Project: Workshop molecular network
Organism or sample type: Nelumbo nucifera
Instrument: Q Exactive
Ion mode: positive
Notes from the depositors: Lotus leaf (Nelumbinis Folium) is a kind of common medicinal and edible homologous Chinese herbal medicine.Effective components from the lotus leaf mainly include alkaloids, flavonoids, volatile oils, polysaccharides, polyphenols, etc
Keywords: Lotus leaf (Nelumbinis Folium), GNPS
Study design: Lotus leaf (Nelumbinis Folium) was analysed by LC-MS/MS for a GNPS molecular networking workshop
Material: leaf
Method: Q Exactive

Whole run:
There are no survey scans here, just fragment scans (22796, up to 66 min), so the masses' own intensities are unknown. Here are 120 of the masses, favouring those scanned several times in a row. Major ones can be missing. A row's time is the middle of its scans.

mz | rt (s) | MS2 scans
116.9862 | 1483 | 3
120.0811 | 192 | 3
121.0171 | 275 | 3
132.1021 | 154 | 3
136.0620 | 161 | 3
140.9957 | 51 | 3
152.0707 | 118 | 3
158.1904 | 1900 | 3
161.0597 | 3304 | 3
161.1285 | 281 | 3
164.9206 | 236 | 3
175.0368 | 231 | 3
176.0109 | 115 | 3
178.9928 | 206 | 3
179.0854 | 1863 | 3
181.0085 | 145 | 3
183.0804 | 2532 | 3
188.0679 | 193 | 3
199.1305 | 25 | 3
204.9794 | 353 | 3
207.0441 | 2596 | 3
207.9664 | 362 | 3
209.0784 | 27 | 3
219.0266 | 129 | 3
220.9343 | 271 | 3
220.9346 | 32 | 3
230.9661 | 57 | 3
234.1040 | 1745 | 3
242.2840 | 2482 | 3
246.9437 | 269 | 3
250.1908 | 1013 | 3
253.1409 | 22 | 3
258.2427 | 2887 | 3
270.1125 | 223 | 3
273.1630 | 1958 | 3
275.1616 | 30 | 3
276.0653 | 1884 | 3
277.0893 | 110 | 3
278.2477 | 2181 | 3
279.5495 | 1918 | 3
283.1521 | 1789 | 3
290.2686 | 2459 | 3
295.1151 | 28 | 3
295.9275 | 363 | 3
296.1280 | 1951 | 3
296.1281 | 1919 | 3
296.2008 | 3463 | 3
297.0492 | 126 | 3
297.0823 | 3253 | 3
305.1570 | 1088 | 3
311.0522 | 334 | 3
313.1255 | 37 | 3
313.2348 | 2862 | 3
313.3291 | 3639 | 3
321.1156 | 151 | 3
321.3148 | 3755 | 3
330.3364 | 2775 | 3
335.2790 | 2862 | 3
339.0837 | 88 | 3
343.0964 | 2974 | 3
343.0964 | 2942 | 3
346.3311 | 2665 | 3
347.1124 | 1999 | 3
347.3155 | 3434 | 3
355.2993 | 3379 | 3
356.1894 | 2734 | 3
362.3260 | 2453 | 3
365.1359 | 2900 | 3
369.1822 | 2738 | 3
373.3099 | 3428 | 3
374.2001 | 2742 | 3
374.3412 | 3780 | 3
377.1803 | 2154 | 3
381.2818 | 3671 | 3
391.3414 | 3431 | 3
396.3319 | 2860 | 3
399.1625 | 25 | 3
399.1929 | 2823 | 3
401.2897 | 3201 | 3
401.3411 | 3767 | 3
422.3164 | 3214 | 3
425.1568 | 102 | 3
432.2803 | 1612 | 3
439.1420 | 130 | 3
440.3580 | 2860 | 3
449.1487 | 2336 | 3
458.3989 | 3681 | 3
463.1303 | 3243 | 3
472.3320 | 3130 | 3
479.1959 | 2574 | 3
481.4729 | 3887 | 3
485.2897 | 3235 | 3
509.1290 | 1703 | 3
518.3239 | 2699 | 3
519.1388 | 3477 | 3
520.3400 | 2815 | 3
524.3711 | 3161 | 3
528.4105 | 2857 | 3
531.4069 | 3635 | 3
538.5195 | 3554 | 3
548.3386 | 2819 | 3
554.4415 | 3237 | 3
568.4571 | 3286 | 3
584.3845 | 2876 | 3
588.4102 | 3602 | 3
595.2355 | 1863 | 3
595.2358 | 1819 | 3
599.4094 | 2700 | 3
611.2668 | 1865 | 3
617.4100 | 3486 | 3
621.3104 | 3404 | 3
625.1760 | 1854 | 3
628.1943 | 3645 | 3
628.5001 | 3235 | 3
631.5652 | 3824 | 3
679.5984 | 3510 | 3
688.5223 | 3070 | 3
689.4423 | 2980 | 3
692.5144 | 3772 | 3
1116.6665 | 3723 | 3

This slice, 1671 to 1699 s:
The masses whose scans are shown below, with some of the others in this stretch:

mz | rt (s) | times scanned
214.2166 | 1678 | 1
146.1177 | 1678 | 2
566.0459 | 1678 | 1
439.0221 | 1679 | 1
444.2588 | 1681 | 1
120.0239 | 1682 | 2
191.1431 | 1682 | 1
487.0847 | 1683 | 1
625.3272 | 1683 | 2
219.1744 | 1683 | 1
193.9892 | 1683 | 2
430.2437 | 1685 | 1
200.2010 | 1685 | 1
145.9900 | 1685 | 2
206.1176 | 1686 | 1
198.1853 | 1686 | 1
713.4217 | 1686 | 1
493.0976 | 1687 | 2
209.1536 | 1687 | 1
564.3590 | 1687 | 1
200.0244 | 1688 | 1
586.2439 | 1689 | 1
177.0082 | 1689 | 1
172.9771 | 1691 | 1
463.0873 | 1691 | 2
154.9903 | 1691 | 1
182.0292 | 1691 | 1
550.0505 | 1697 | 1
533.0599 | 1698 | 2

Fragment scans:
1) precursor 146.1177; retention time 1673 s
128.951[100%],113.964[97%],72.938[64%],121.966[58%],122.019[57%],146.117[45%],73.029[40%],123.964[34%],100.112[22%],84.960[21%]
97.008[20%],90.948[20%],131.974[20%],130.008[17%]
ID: Ion formula probably C7H16NO2+. Some main peaks are unassigned, so the spectrum may be mixed.

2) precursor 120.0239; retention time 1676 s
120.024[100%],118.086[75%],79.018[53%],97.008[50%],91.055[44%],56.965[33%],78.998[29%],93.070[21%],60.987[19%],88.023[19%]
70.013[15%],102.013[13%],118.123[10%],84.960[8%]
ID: Mass differences fit H2O to 102.013. No confident formula. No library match.

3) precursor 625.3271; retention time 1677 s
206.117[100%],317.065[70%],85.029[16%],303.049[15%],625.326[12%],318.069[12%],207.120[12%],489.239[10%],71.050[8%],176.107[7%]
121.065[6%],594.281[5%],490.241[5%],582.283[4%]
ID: Likely formula C38H44N2O6 ([M+H]+, ion C38H45N2O6+). Likely class: Isoquinolines and derivatives.
Peak formulas, by exact mass: 625.326 precursor; 489.239 C29H33N2O5+; 206.117 C12H16NO2+; 176.107 C11H14NO+; 121.065 C8H9O+; 85.029 C4H5O2+; 71.050 C4H7O+
Ranked candidates for C38H44N2O6 [M+H]+: Neferine, COc1ccc(CC2c3cc(Oc4cc(CC5c6cc(OC)c(OC)cc6CCN5C)ccc4O)c(OC)cc3CCN2C)cc1 0.11; COc1ccc(CC2c3cc(Oc4ccc(CC5c6cc(OC)c(OC)cc6CCN5C)cc4O)c(OC)cc3CCN2C)cc1 0.03; none of these 0.86

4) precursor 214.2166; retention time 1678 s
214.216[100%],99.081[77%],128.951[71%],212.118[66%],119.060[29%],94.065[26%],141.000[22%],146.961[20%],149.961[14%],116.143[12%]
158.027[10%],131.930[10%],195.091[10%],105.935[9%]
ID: Ion formula probably C13H28NO+.

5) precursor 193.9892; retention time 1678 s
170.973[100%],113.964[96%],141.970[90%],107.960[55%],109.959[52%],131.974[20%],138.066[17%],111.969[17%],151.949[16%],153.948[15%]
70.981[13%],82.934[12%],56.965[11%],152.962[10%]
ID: Likely inorganic or metal-containing ion.

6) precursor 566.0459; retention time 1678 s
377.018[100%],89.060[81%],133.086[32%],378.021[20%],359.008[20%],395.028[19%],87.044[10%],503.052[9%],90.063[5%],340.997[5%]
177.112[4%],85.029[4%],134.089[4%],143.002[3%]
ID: Small ions: 133.086 C6H13O3+, 89.060 C4H9O2+, 87.044 C4H7O2+. Often a marker: 133.086 (polyethylene glycol unit), 89.060 (polyethylene glycol unit); isomers are possible. No confident formula. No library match.

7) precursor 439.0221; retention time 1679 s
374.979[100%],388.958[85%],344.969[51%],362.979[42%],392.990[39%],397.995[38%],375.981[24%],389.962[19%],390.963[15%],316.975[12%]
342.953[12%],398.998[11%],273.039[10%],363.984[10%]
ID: Likely inorganic or metal-containing ion.

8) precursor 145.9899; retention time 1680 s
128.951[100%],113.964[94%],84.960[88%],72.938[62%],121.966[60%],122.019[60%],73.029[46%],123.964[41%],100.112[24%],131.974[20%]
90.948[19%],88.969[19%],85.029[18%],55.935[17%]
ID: Likely inorganic or metal-containing ion.

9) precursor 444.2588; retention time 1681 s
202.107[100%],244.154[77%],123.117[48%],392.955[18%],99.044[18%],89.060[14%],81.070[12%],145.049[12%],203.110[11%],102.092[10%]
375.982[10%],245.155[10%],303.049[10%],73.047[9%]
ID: Ion formula probably C22H38NO8+.
Peak formulas, by exact mass: 244.154 C12H22NO4+; 202.107 C9H16NO4+; 145.049 C6H9O4+; 123.117 C9H15+; 102.092 C5H12NO+; 99.044 C5H7O2+; 89.060 C4H9O2+; 81.070 C6H9+

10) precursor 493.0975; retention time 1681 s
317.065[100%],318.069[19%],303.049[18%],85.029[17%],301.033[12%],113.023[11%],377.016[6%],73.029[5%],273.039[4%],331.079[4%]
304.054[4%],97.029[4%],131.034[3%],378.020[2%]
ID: [M+H]+ of C22H20O13. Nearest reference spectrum 6-[5,7-dihydroxy-2-(4-hydroxy-3-methoxyphenyl)-4-oxochromen-3-yl]oxy-3,4,5-trihydroxyoxane-2-carboxylic acid, COc1cc(-c2oc3cc(O)cc(O)c3c(=O)c2OC2OC(C(=O)O)C(O)C(O)C2O)ccc1O; the fit is partial, so an isomer is as likely. (Phenylpropanoids and polyketides / Flavonoids).
Peak formulas, by exact mass: 317.065 C16H13O7+; 303.049 C15H11O7+; 273.039 C14H9O6+; 113.023 C5H5O3+; 85.029 C4H5O2+

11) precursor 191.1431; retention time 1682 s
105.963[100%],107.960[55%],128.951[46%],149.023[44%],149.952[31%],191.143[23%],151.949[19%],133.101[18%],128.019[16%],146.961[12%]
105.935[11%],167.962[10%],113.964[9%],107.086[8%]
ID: Ion formula probably C13H19O+. Some main peaks are unassigned, so the spectrum may be mixed.

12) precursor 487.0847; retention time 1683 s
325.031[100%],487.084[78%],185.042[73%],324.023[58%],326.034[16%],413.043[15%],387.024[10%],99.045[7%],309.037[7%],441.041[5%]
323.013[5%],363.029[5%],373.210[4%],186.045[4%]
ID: The ion is C21H20NaO12+.

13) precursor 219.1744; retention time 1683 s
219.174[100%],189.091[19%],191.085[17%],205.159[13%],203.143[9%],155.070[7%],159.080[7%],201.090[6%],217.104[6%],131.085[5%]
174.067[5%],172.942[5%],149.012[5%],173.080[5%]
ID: Small ions: 131.085 C10H11+. No confident formula. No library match.

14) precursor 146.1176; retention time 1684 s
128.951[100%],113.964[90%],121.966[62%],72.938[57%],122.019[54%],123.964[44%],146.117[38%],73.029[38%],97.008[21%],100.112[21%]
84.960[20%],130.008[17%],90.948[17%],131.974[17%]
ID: Ion formula probably C7H16NO2+. Some main peaks are unassigned, so the spectrum may be mixed.

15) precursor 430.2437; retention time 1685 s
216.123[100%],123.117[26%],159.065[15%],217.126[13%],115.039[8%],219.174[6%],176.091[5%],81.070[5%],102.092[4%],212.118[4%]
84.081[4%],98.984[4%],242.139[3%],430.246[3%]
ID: Likely COC(=O)CCC(=O)OCCN1C(C)(C)CC(OC(=O)CCC(=O)OC)CC1(C)C (C21H35NO8, [M+H]+). Likely class: Carboxylic acids and derivatives.
Peak formulas, by exact mass: 430.246 precursor; 219.174 C15H23O+; 216.123 C10H18NO4+; 176.091 C7H14NO4+; 159.065 C7H11O4+; 123.117 C9H15+; 115.039 C5H7O3+; 102.092 C5H12NO+; 81.070 C6H9+
Ranked candidates for C21H35NO8 [M+H]+: COC(=O)CCC(=O)OCCN1C(C)(C)CC(OC(=O)CCC(=O)OC)CC1(C)C 0.77; none of these 0.23

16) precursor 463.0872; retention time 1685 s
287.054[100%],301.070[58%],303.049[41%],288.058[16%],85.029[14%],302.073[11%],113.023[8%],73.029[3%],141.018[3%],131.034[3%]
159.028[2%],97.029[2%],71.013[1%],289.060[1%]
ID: Ion formula probably C21H19O12+. The call may need more than this one scan.
Peak formulas, by exact mass: 301.070 C16H13O6+; 287.054 C15H11O6+; 113.023 C5H5O3+; 85.029 C4H5O2+
Ranked candidates for C21H18O12 [M+H]+: Kaempferol 3-glucuronide, O=C(O)C1OC(Oc2c(-c3ccc(O)cc3)oc3cc(O)cc(O)c3c2=O)C(O)C(O)C1O 0.10; O=CC(O)C(O)C(O)C(O)C(=O)Oc1c(-c2ccc(O)cc2)oc2cc(O)cc(O)c2c1=O 0.03; none of these 0.87

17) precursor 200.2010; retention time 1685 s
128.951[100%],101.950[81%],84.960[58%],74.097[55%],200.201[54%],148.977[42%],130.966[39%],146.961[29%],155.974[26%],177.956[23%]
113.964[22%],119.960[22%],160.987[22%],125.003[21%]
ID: Likely formula C12H25NO ([M+H]+, ion C12H26NO+). Some main peaks are unassigned, so the spectrum may be mixed.

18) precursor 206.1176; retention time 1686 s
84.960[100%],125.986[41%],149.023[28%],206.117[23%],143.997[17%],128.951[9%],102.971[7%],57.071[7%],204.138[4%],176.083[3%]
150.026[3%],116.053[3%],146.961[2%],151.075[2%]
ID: Likely calcium adduct ion: CaC6H20N3O2+.

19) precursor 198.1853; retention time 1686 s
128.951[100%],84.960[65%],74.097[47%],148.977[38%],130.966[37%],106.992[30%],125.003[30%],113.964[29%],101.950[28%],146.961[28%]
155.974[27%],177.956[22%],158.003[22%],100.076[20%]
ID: Ion formula probably C12H24NO+. Some main peaks are unassigned, so the spectrum may be mixed.

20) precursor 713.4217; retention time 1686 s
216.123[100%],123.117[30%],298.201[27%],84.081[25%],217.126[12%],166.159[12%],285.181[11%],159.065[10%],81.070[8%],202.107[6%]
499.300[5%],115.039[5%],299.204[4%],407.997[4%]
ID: Ion formula probably C36H61N2O12+.
Peak formulas, by exact mass: 298.201 C16H28NO4+; 285.181 C14H25N2O4+; 216.123 C10H18NO4+; 202.107 C9H16NO4+; 166.159 C11H20N+; 159.065 C7H11O4+; 123.117 C9H15+; 115.039 C5H7O3+; 84.081 C5H10N+; 81.070 C6H9+

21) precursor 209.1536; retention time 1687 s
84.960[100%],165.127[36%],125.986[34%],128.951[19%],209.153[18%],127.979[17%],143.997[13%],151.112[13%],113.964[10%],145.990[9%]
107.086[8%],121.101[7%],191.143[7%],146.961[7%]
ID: Ion formula probably C13H21O2+. Some main peaks are unassigned, so the spectrum may be mixed.

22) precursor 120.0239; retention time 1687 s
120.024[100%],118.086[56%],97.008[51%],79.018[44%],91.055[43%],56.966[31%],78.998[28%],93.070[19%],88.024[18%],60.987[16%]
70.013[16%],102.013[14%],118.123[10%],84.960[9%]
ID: Mass differences fit H2O to 102.013. No confident formula. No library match.

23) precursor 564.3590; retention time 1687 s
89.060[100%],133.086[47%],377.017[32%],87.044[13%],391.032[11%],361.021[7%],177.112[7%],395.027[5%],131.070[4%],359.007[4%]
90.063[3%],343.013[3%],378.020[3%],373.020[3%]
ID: Ion formula probably C24H54NO13+. The call may need more than this one scan.
Peak formulas, by exact mass: 177.112 C8H17O4+; 133.086 C6H13O3+; 131.070 C6H11O3+; 89.060 C4H9O2+; 87.044 C4H7O2+
Ranked candidates for C24H50O13 [M+NH4]+: dodecaethylene glycol, OCCOCCOCCOCCOCCOCCOCCOCCOCCOCCOCCOCCO 0.41; none of these 0.59

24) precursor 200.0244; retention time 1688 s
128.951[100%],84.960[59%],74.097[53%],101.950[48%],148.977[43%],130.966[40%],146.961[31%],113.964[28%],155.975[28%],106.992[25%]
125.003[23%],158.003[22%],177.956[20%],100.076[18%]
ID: Likely inorganic or metal-containing ion.

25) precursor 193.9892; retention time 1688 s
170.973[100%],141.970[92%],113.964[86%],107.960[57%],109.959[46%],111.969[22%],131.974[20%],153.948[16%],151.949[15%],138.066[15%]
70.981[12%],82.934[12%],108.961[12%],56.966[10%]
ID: Likely inorganic or metal-containing ion.

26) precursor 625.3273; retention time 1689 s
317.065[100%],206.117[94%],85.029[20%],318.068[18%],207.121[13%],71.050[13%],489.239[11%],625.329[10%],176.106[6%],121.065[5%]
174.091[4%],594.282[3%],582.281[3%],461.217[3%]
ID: The ion is C38H45N2O6+. Likely class: Isoquinolines and derivatives.
Peak formulas, by exact mass: 625.329 precursor; 489.239 C29H33N2O5+; 206.117 C12H16NO2+; 174.091 C11H12NO+; 121.065 C8H9O+; 85.029 C4H5O2+; 71.050 C4H7O+

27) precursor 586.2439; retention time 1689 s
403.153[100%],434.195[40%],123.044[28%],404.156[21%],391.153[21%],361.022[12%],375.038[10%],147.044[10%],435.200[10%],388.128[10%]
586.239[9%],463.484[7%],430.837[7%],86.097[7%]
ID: Likely formula C34H35NO8 ([M+H]+, ion C34H36NO8+).

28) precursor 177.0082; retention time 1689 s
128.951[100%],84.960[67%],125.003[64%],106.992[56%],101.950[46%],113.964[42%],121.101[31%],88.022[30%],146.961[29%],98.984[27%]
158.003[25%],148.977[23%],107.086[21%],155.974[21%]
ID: Likely inorganic or metal-containing ion.

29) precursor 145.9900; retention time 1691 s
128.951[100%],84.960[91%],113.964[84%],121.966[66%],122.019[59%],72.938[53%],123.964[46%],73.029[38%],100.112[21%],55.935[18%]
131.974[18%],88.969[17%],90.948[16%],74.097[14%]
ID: Likely inorganic or metal-containing ion.

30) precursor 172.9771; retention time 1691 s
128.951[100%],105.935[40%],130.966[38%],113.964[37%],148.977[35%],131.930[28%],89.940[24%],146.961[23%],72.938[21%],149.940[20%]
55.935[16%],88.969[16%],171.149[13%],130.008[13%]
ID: Likely inorganic or metal-containing ion.

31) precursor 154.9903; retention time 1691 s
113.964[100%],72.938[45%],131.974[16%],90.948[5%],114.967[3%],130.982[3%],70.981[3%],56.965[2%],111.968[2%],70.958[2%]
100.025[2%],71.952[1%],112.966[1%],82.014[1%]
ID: Likely inorganic or metal-containing ion.

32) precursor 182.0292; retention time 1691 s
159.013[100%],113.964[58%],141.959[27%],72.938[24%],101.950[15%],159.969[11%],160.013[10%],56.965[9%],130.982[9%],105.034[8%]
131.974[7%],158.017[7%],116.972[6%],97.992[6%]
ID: Likely inorganic or metal-containing ion.

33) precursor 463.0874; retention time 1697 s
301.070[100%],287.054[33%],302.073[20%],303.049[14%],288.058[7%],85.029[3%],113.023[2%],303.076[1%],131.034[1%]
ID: No confident formula. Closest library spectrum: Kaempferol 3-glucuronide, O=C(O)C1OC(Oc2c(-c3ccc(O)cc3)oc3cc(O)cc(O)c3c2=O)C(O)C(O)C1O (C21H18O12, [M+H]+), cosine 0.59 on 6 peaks; too weak to name it.

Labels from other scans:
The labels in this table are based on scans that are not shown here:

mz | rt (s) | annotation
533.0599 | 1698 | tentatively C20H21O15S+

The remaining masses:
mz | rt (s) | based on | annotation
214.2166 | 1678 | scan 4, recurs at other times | tentatively C13H28NO+ (perhaps background, or a peak's tail)
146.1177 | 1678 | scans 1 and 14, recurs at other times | tentatively C7H16NO2+ (the spectrum may be mixed) (perhaps background, or a peak's tail)
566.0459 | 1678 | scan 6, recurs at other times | unknown (perhaps background, or a peak's tail)
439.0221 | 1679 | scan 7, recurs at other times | probably an inorganic or metal-containing ion (perhaps background, or a peak's tail)
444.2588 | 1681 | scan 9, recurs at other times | tentatively C22H38NO8+ (perhaps background, or a peak's tail)
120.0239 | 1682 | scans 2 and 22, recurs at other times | unknown (perhaps background, or a peak's tail)
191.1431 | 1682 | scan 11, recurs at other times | tentatively C13H19O+ (the spectrum may be mixed) (perhaps background, or a peak's tail)
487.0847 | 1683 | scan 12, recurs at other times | probably C21H20NaO12+ (perhaps background, or a peak's tail)
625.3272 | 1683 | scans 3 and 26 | probably C38H44N2O6 [M+H]+
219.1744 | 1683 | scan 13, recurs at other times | unknown (perhaps background, or a peak's tail)
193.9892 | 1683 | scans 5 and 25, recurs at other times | probably an inorganic or metal-containing ion (perhaps background, or a peak's tail)
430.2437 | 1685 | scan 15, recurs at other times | likely COC(=O)CCC(=O)OCCN1C(C)(C)CC(OC(=O)CCC(=O)OC)CC1(C)C, C21H35NO8 [M+H]+, usually a lab contaminant (perhaps background, or a peak's tail)
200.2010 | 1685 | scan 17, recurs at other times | probably C12H25NO [M+H]+ (the spectrum may be mixed) (perhaps background, or a peak's tail)
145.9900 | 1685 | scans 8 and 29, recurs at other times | probably an inorganic or metal-containing ion (perhaps background, or a peak's tail)
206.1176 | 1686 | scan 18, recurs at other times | probably a calcium adduct ion (perhaps background, or a peak's tail)
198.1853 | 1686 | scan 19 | tentatively C12H24NO+ (the spectrum may be mixed)
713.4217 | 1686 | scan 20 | tentatively C36H61N2O12+
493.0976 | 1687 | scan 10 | tentatively 6-[5,7-dihydroxy-2-(4-hydroxy-3-methoxyphenyl)-4-oxochromen-3-yl]oxy-3,4,5-trihydroxyoxane-2-carboxylic acid or an isomer, C22H20O13 [M+H]+
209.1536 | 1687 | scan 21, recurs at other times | tentatively C13H21O2+ (the spectrum may be mixed) (perhaps background, or a peak's tail)
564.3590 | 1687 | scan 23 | tentatively C24H54NO13+
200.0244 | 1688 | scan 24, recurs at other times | probably an inorganic or metal-containing ion (perhaps background, or a peak's tail)
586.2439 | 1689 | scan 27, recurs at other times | probably C34H35NO8 [M+H]+ (perhaps background, or a peak's tail)
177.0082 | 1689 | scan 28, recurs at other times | probably an inorganic or metal-containing ion (perhaps background, or a peak's tail)
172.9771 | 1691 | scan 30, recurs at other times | probably an inorganic or metal-containing ion (perhaps background, or a peak's tail)
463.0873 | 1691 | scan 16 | tentatively C21H19O12+
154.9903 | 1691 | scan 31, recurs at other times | probably an inorganic or metal-containing ion (perhaps background, or a peak's tail)
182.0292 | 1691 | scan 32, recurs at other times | probably an inorganic or metal-containing ion (perhaps background, or a peak's tail)
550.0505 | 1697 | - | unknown